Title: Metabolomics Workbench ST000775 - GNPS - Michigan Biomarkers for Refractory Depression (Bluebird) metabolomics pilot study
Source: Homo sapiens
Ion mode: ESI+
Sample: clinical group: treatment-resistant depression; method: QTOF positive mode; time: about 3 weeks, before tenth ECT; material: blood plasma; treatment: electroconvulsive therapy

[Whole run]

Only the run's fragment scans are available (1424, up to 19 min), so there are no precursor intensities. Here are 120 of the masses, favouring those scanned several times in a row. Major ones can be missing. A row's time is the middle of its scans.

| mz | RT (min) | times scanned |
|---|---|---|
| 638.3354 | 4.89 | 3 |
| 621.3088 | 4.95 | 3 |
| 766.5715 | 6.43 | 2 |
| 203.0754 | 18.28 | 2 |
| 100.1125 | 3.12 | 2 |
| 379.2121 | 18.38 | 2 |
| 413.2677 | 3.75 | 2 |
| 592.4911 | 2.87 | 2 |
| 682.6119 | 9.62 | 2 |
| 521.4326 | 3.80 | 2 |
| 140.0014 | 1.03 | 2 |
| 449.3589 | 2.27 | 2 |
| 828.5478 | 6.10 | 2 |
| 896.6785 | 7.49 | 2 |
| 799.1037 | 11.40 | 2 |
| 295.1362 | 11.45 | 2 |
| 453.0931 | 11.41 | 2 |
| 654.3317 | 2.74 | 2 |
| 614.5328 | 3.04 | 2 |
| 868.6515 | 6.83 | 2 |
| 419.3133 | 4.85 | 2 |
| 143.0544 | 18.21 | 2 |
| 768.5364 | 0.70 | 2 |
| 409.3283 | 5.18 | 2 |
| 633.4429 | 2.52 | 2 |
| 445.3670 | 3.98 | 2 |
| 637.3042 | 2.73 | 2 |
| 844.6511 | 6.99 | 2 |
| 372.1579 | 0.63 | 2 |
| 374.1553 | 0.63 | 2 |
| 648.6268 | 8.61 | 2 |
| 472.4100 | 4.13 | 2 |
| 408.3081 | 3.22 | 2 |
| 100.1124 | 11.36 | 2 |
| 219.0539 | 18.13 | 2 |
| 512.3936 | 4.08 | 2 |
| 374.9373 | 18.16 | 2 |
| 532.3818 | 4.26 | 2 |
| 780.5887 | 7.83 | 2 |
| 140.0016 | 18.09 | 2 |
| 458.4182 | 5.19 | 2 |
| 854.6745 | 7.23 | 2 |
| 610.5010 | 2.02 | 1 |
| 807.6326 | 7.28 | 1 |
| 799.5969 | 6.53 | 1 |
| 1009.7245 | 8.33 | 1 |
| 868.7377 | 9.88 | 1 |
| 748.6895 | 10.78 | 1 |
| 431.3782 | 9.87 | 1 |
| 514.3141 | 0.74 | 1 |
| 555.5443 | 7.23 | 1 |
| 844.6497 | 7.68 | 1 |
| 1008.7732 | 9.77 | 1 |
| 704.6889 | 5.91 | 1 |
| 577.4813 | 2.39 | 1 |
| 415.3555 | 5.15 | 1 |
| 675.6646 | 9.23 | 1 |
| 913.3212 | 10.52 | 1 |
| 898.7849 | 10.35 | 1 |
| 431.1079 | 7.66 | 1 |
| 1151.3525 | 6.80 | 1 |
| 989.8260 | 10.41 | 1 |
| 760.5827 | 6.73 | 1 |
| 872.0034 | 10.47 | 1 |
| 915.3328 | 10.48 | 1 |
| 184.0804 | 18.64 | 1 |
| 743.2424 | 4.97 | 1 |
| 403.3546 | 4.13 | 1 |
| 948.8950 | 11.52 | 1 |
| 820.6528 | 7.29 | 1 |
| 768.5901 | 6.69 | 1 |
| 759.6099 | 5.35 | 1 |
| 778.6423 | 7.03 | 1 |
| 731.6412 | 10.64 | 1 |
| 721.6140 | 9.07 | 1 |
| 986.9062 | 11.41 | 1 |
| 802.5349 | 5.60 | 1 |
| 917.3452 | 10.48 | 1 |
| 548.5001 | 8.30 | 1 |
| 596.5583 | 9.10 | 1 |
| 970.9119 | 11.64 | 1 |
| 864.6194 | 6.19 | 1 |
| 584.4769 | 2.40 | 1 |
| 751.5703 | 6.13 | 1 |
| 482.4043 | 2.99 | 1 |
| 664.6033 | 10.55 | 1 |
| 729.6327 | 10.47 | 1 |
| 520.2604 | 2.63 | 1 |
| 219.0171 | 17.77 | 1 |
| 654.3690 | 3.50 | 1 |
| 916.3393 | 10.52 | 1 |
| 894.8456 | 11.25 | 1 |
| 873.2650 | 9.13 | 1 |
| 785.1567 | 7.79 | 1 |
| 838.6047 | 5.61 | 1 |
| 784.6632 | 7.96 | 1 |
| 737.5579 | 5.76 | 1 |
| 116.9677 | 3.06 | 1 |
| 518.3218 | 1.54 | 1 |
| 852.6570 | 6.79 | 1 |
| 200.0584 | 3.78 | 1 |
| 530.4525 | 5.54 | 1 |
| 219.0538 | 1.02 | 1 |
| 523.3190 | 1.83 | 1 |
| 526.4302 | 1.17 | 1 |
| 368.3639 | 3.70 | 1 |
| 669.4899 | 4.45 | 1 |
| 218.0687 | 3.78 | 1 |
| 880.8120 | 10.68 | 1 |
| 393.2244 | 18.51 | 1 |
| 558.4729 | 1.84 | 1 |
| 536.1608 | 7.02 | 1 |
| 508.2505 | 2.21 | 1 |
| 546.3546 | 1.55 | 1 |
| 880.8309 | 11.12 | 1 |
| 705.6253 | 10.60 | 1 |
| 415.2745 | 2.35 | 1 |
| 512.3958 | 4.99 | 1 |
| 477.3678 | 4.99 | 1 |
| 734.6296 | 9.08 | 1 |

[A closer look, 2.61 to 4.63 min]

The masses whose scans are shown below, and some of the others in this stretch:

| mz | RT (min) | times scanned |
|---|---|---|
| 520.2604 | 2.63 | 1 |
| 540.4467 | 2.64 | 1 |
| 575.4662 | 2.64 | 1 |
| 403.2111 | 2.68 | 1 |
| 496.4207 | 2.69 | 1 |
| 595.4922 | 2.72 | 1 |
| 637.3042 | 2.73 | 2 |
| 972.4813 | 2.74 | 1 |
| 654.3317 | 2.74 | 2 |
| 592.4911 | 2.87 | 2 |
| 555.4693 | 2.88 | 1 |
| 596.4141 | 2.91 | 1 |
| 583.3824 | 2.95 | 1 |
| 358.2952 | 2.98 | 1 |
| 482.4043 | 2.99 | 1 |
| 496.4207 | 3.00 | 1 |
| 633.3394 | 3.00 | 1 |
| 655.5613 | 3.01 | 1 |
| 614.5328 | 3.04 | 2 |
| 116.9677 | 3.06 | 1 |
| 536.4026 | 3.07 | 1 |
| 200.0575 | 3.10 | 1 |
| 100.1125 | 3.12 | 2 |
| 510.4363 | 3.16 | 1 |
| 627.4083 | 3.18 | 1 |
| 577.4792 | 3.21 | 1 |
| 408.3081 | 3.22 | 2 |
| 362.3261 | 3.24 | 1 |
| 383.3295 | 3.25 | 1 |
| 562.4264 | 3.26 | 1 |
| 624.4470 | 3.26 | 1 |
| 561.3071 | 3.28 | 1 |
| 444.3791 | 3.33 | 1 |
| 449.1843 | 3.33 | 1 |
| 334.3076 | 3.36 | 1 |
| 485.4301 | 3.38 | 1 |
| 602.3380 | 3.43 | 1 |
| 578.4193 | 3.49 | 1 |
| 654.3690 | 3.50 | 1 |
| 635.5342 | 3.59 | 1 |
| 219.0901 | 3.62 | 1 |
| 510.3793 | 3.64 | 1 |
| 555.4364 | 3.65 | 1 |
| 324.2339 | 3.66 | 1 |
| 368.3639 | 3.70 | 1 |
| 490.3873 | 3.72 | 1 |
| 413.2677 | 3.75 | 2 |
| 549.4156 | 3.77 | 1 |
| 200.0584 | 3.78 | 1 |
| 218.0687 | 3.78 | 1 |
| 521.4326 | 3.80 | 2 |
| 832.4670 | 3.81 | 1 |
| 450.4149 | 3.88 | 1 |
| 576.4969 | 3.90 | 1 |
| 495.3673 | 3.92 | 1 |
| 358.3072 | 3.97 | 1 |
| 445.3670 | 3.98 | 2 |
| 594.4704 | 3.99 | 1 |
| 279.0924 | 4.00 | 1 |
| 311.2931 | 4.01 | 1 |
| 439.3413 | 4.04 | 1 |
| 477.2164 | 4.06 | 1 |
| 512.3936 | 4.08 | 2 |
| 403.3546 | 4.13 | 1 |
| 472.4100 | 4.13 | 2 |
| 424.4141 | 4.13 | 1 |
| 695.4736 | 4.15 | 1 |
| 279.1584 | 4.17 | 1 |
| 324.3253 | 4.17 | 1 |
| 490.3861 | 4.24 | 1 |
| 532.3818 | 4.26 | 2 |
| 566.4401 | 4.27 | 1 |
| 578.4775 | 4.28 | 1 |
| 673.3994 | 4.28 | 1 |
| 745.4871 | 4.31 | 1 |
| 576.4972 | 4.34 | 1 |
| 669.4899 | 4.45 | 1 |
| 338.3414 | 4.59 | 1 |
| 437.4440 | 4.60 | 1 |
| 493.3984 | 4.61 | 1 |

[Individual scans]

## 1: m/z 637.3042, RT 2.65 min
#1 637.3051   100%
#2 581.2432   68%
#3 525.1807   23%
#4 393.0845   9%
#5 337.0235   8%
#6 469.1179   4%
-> Best ion formula, uncertain: C33H51O8P2+. Another ion of the same compound would help confirm this.
Peak formulas, by exact mass:
  337.0235 C11H15O8P2+
  393.0845 C15H23O8P2+
  469.1179 C21H27O8P2+
  525.1807 C25H35O8P2+
  581.2432 C29H43O8P2+
  637.3051 C33H51O8P2+ (precursor)

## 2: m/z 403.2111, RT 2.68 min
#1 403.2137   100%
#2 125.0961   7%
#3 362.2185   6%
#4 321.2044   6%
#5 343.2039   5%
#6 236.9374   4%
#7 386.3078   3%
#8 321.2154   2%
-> Best ion formula, uncertain: C23H31O6+.

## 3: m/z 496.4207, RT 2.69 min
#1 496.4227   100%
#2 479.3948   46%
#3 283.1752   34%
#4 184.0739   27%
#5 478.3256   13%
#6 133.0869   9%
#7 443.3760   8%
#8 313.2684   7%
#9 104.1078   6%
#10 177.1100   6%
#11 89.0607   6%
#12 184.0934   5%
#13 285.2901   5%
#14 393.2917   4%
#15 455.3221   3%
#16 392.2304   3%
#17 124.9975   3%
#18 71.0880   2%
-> Mass differences fit NH3 to 479.3948. Fragments with one fitting formula: 133.0869 C6H13O3+, 104.1078 C5H14NO+, 89.0607 C4H9O2+.

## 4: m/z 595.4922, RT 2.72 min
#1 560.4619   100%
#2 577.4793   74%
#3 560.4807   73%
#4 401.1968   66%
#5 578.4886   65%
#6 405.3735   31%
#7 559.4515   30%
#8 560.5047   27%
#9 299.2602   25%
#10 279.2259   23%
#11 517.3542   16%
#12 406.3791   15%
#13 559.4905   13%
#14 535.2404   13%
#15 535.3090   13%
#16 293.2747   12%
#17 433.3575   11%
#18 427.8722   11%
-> C36H67O6+; most likely C36H66O6 as [M+H]+. No structure assigned.

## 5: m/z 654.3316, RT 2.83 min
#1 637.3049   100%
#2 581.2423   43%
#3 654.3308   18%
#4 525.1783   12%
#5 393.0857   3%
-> Best ion formula, uncertain: C33H54NO8P2+.
Possible structures for C33H50O8P2 [M+NH4]+ (probability):
  CC(C)(C)c1ccc(OP2(=O)OCC3(CO2)COP(=O)(Oc2ccc(C(C)(C)C)cc2C(C)(C)C)OC3)c(C(C)(C)C)c1: 0.38
  not listed: 0.62
Peak formulas, by exact mass:
  525.1783 C25H35O8P2+
  581.2423 C29H43O8P2+
  637.3049 C33H51O8P2+
  654.3308 C33H54NO8P2+ (precursor)

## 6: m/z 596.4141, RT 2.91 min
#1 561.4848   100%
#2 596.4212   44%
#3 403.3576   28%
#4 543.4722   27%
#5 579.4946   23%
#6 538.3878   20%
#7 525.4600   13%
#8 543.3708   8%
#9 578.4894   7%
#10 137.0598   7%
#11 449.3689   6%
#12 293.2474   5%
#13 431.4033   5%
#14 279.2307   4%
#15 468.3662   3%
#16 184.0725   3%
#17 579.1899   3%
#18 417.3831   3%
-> Best ion formula, uncertain: C33H58NO8+. Some main peaks are unassigned, so the spectrum may be mixed.

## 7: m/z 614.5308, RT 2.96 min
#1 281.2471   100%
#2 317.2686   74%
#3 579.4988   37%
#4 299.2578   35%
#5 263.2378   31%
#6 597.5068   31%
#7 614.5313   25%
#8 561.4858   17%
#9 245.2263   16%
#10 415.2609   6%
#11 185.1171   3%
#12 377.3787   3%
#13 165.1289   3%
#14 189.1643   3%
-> C36H72NO6+; most likely C36H68O6 as [M+NH4]+. No structure assigned.
Peak formulas, by exact mass:
  245.2263 C18H29+
  263.2378 C18H31O+
  281.2471 C18H33O2+
  299.2578 C18H35O3+
  317.2686 C18H37O4+
  561.4858 C36H65O4+
  579.4988 C36H67O5+
  597.5068 C36H69O6+
  614.5313 C36H72NO6+ (precursor)

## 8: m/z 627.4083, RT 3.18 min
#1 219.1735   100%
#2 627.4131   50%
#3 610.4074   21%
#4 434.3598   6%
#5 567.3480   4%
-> Ranked ion formulas (unconfirmed): C32H60NaO10+ 0.08.

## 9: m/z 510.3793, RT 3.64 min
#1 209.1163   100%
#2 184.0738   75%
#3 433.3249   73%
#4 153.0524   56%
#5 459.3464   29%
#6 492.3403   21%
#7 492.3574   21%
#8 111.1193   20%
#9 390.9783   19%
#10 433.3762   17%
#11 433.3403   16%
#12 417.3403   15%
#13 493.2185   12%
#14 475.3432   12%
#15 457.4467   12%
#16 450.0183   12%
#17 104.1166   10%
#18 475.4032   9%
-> Mass differences fit H2O + NH3 to 475.3432.

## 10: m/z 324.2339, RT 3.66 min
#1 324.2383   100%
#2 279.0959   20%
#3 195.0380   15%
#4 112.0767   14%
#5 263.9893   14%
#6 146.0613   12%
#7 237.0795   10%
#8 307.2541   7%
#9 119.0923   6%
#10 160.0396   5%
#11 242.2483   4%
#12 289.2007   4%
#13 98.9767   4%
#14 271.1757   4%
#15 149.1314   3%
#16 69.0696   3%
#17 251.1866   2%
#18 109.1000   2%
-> Fragments with one fitting formula: 112.0767 C6H10NO+, 69.0696 C5H9+.

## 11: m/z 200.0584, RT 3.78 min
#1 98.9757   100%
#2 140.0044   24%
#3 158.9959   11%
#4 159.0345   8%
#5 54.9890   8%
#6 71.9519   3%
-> Likely calcium adduct ion: CaC7H14NO3+.

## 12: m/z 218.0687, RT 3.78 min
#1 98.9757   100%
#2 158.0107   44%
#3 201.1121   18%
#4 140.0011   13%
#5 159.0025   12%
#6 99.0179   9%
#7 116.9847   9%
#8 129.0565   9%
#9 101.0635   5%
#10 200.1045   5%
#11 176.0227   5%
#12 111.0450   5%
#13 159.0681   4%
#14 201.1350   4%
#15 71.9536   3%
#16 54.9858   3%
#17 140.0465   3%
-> Likely calcium adduct ion: CaC5H17NO4Na+.

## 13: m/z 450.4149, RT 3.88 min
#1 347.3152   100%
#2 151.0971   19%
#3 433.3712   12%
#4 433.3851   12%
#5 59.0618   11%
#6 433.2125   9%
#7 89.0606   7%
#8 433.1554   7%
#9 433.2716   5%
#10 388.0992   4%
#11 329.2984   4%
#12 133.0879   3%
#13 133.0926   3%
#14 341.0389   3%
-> C25H56NO5+; most likely C25H52O5 as [M+NH4]+. No structure assigned. A better scan would help confirm this.
Peak formulas, by exact mass:
  151.0971 C6H15O4+
  347.3152 C20H43O4+

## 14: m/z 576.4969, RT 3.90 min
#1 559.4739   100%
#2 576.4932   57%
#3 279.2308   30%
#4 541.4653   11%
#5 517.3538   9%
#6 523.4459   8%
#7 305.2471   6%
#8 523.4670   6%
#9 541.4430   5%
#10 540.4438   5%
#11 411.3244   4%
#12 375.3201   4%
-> Ranked ion formulas (unconfirmed): C36H66NO4+ 0.87. Top candidate: [M+NH4]+ of C36H62O4. Under C36H66NO4+: fragment formulas: 559.4739 C36H63O4+, 541.4653 C36H61O3+, 305.2471 C20H33O2+, 279.2308 C18H31O2+. Mass differences fit NH3 to 559.4739.

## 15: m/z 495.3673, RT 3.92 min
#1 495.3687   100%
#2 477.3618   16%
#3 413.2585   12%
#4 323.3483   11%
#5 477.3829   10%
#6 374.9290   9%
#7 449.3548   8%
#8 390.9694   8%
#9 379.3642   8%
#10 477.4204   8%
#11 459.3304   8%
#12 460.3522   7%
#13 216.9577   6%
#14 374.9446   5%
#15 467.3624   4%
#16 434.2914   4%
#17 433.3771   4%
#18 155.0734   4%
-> Best ion formula, uncertain: C29H51O6+.

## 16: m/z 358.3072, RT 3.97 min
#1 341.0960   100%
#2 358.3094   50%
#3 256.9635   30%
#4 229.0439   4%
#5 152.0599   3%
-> Ion formula C22H41NNaO+; adduct and structure open. Another ion of the same compound would help confirm this. Some main peaks are unassigned, so the spectrum may be mixed.

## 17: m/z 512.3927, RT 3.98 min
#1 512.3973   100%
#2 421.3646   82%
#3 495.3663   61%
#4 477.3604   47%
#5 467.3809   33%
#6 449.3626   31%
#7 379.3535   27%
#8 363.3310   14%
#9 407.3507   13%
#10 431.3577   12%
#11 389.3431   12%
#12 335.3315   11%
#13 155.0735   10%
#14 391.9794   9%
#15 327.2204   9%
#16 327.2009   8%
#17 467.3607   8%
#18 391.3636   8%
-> Mass differences fit NH3 to 495.3663.

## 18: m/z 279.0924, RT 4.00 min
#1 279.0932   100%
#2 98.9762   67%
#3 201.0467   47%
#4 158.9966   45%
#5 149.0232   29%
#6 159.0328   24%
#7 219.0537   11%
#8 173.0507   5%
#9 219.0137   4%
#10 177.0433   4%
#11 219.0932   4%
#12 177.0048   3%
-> Ion formula C18H16OP+; adduct and structure open. Some main peaks are unassigned, so the spectrum may be mixed.

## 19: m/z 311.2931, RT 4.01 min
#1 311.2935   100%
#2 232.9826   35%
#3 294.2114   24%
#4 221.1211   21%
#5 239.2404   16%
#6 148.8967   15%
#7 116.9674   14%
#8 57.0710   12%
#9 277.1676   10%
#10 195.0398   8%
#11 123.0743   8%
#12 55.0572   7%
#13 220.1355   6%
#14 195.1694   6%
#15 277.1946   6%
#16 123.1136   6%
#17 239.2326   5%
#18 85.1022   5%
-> Best ion formula, uncertain: C20H39O2+.

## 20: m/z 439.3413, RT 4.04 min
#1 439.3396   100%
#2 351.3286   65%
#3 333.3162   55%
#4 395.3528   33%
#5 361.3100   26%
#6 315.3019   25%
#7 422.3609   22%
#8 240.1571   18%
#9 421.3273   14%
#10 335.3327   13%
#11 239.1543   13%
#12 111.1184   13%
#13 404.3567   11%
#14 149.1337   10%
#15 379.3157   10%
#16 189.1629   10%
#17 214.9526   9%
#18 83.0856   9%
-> Best ion formula, uncertain: C26H47O5+. A better scan would help confirm this.
Possible structures for C26H46O5 [M+H]+ (probability):
  CCCCCCCCCCCCCCCCCC=C1CC(CO)(COC(C)=O)OC1=O: 0.11
  not listed: 0.89
Peak formulas, by exact mass:
  83.0856 C6H11+
  149.1337 C11H17+
  333.3162 C23H41O+
  335.3327 C23H43O+
  351.3286 C23H43O2+
  361.3100 C24H41O2+
  395.3528 C25H47O3+
  439.3396 C26H47O5+ (precursor)

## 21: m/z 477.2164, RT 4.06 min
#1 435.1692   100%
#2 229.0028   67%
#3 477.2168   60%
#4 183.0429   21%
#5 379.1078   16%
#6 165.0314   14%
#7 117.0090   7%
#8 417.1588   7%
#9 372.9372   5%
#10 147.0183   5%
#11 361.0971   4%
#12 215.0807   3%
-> Best ion formula, uncertain: C22H39O7P2+. Likely class: Benzene and substituted derivatives.
Peak formulas, by exact mass:
  165.0314 C5H10O4P+
  229.0028 C5H11O6P2+
  379.1078 C15H25O7P2+
  417.1588 C19H31O6P2+
  435.1692 C19H33O7P2+
  477.2168 C22H39O7P2+ (precursor)

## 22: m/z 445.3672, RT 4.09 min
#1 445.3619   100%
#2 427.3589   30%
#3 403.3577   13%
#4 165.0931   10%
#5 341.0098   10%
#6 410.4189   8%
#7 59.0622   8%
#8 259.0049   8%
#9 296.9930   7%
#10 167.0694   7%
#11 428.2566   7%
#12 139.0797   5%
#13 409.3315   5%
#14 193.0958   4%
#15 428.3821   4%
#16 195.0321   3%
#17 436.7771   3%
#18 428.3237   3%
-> Mass differences fit H2O to 427.3589, C2H2O to 403.3577.

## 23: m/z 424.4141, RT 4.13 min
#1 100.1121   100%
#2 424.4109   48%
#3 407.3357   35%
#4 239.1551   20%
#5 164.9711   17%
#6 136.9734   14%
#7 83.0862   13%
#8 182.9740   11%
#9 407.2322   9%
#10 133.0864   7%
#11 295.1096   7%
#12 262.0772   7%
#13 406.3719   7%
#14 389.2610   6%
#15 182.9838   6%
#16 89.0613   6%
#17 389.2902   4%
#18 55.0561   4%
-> Fragments with one fitting formula: 100.1121 C6H14N+, 83.0862 C6H11+.

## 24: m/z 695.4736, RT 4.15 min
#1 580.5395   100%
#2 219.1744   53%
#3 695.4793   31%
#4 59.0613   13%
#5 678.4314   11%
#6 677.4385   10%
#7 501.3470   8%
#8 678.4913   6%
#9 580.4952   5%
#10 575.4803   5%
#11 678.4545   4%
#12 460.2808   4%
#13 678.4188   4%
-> Best ion formula, uncertain: C40H63N4O6+.

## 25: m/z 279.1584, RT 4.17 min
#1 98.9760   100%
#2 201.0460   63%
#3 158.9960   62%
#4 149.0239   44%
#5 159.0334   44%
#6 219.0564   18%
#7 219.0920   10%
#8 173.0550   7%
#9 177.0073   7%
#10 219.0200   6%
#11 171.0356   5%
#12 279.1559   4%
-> Likely calcium adduct ion: CaC10H27N2O4+.

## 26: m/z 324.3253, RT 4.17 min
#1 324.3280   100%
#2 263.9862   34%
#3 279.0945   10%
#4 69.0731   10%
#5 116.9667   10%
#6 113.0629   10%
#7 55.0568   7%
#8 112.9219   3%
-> Best ion formula, uncertain: C21H42NO+. Another ion of the same compound would help confirm this.

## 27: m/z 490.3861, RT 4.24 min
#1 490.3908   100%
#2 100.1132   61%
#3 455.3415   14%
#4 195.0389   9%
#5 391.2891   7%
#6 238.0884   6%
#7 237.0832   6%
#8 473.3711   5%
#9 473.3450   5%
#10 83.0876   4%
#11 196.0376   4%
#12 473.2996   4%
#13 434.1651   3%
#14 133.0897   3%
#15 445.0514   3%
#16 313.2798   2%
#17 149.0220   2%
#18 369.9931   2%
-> C30H52NO4+; most likely C30H51NO4 as [M+H]+. No structure assigned. Likely class: Steroids and steroid derivatives. A better scan would help confirm this.
Peak formulas, by exact mass:
  100.1132 C6H14N+
  490.3908 C30H52NO4+ (precursor)

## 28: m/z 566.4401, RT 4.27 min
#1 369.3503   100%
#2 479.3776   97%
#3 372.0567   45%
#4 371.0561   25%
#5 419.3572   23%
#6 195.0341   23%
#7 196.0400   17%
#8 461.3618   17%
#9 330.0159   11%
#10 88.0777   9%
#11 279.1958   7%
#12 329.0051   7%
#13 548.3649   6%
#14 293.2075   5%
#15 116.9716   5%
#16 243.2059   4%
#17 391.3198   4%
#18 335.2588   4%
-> Best ion formula, uncertain: C33H60NO6+. Likely class: Steroids and steroid derivatives.
Peak formulas, by exact mass:
  279.1958 C17H27O3+
  369.3503 C27H45+
  391.3198 C25H43O3+
  419.3572 C30H45N+•
  461.3618 C29H49O4+

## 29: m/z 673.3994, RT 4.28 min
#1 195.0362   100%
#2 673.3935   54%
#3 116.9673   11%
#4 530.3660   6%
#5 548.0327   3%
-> Ranked ion formulas (unconfirmed): C34H62N2O7PS+ 0.11.

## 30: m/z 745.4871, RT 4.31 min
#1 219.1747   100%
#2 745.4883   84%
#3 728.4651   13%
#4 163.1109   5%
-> [M+NH4]+ of C44H61N3O6; best candidate, uncertain: CC(C)(C)c1cc(Cn2c(=O)n(Cc3cc(C(C)(C)C)c(O)c(C(C)(C)C)c3)c(=O)n(Cc3cc(C(C)(C)C)c(O)c(C(C)(C)C)c3)c2=O)ccc1O. Likely class: Benzene and substituted derivatives.
Possible structures for C44H61N3O6 [M+NH4]+ (probability):
  CC(C)(C)c1cc(Cn2c(=O)n(Cc3cc(C(C)(C)C)c(O)c(C(C)(C)C)c3)c(=O)n(Cc3cc(C(C)(C)C)c(O)c(C(C)(C)C)c3)c2=O)ccc1O: 0.67
  not listed: 0.33
Peak formulas, by exact mass:
  219.1747 C15H23O+
  728.4651 C44H62N3O6+
  745.4883 C44H65N4O6+ (precursor)

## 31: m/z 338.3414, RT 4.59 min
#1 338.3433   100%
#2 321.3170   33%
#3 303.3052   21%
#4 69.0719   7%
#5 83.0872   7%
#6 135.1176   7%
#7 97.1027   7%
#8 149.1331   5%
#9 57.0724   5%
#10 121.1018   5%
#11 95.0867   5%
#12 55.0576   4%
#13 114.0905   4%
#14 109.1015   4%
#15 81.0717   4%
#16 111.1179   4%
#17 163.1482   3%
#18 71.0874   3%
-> Tentatively the lipid FA 22:1 amide (C22H43NO, [M+H]+).
Peak formulas, by exact mass:
  95.0867 C7H11+
  109.1015 C8H13+
  111.1179 C8H15+
  114.0905 C6H12NO+
  121.1018 C9H13+
  135.1176 C10H15+
  149.1331 C11H17+
  163.1482 C12H19+
  303.3052 C22H39+
  321.3170 C22H41O+
  338.3433 C22H44NO+ (precursor)

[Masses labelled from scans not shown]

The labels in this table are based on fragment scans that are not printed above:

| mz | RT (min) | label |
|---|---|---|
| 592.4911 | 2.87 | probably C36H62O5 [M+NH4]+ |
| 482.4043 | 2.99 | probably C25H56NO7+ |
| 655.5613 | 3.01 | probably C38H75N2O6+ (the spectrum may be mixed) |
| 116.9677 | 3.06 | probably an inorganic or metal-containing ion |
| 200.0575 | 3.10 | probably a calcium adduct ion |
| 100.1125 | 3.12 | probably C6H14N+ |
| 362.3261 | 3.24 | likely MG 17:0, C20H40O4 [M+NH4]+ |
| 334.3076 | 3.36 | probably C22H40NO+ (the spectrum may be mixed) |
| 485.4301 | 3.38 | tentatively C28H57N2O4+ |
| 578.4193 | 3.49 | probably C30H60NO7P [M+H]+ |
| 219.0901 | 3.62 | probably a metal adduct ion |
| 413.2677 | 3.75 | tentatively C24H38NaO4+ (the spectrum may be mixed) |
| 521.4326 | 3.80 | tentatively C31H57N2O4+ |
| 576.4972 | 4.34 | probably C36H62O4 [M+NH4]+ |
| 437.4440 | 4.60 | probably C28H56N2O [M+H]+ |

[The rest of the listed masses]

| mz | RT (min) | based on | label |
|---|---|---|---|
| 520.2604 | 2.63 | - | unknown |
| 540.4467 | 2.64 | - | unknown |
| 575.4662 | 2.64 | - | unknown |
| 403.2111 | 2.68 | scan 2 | tentatively C23H31O6+ |
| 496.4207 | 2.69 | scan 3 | unknown |
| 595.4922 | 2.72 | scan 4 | probably C36H66O6 [M+H]+ |
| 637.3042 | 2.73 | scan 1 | tentatively C33H51O8P2+ |
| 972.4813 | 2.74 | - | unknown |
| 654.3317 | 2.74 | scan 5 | tentatively C33H54NO8P2+ |
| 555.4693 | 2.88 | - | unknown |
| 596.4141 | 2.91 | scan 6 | tentatively C33H58NO8+ (the spectrum may be mixed) |
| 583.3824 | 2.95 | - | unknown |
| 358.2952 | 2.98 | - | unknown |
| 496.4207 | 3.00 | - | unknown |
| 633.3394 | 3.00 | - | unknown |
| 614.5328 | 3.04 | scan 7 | probably C36H68O6 [M+NH4]+ |
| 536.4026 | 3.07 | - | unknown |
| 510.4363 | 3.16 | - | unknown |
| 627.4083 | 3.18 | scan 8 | unknown |
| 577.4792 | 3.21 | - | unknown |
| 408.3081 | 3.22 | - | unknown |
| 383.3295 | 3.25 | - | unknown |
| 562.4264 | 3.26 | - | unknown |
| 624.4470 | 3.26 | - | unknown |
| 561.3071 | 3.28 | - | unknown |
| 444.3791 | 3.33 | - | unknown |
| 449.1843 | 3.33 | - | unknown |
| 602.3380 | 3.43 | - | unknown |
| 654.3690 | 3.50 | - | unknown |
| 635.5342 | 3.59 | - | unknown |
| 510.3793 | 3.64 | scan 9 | unknown |
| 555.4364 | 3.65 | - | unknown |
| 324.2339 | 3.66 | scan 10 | unknown |
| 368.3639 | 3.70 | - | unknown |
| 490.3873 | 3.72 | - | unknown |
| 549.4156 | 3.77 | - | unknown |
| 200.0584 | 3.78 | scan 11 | probably a calcium adduct ion |
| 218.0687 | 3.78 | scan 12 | probably a calcium adduct ion |
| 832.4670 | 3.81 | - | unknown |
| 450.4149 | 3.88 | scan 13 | probably C25H52O5 [M+NH4]+ |
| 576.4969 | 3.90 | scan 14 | unknown |
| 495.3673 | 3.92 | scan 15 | tentatively C29H51O6+ |
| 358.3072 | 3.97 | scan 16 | probably C22H41NNaO+ (the spectrum may be mixed) |
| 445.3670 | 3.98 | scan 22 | unknown |
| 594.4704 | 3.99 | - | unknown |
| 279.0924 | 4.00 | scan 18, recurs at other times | probably C18H16OP+ (the spectrum may be mixed) (perhaps background, or a peak's tail) |
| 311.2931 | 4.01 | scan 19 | tentatively C20H39O2+ |
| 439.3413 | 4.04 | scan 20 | tentatively C26H47O5+ |
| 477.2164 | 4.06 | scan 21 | tentatively C22H39O7P2+ |
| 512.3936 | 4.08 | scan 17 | unknown |
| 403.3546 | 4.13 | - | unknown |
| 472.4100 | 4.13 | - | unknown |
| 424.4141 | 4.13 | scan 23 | unknown |
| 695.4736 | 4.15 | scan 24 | tentatively C40H63N4O6+ |
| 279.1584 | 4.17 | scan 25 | probably a calcium adduct ion |
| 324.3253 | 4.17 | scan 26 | tentatively C21H42NO+ |
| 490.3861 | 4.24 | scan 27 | probably C30H51NO4 [M+H]+ |
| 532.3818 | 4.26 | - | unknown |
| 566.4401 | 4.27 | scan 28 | tentatively C33H60NO6+ |
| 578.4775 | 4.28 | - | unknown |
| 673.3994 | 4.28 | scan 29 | unknown |
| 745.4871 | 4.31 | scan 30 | tentatively CC(C)(C)c1cc(Cn2c(=O)n(Cc3cc(C(C)(C)C)c(O)c(C(C)(C)C)c3)c(=O)n(Cc3cc(C(C)(C)C)c(O)c(C(C)(C)C)c3)c2=O)ccc1O, C44H61N3O6 [M+NH4]+, usually a lab contaminant |
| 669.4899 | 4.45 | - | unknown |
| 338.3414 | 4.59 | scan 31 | tentatively FA 22:1 amide, C22H43NO [M+H]+, usually a lab contaminant |
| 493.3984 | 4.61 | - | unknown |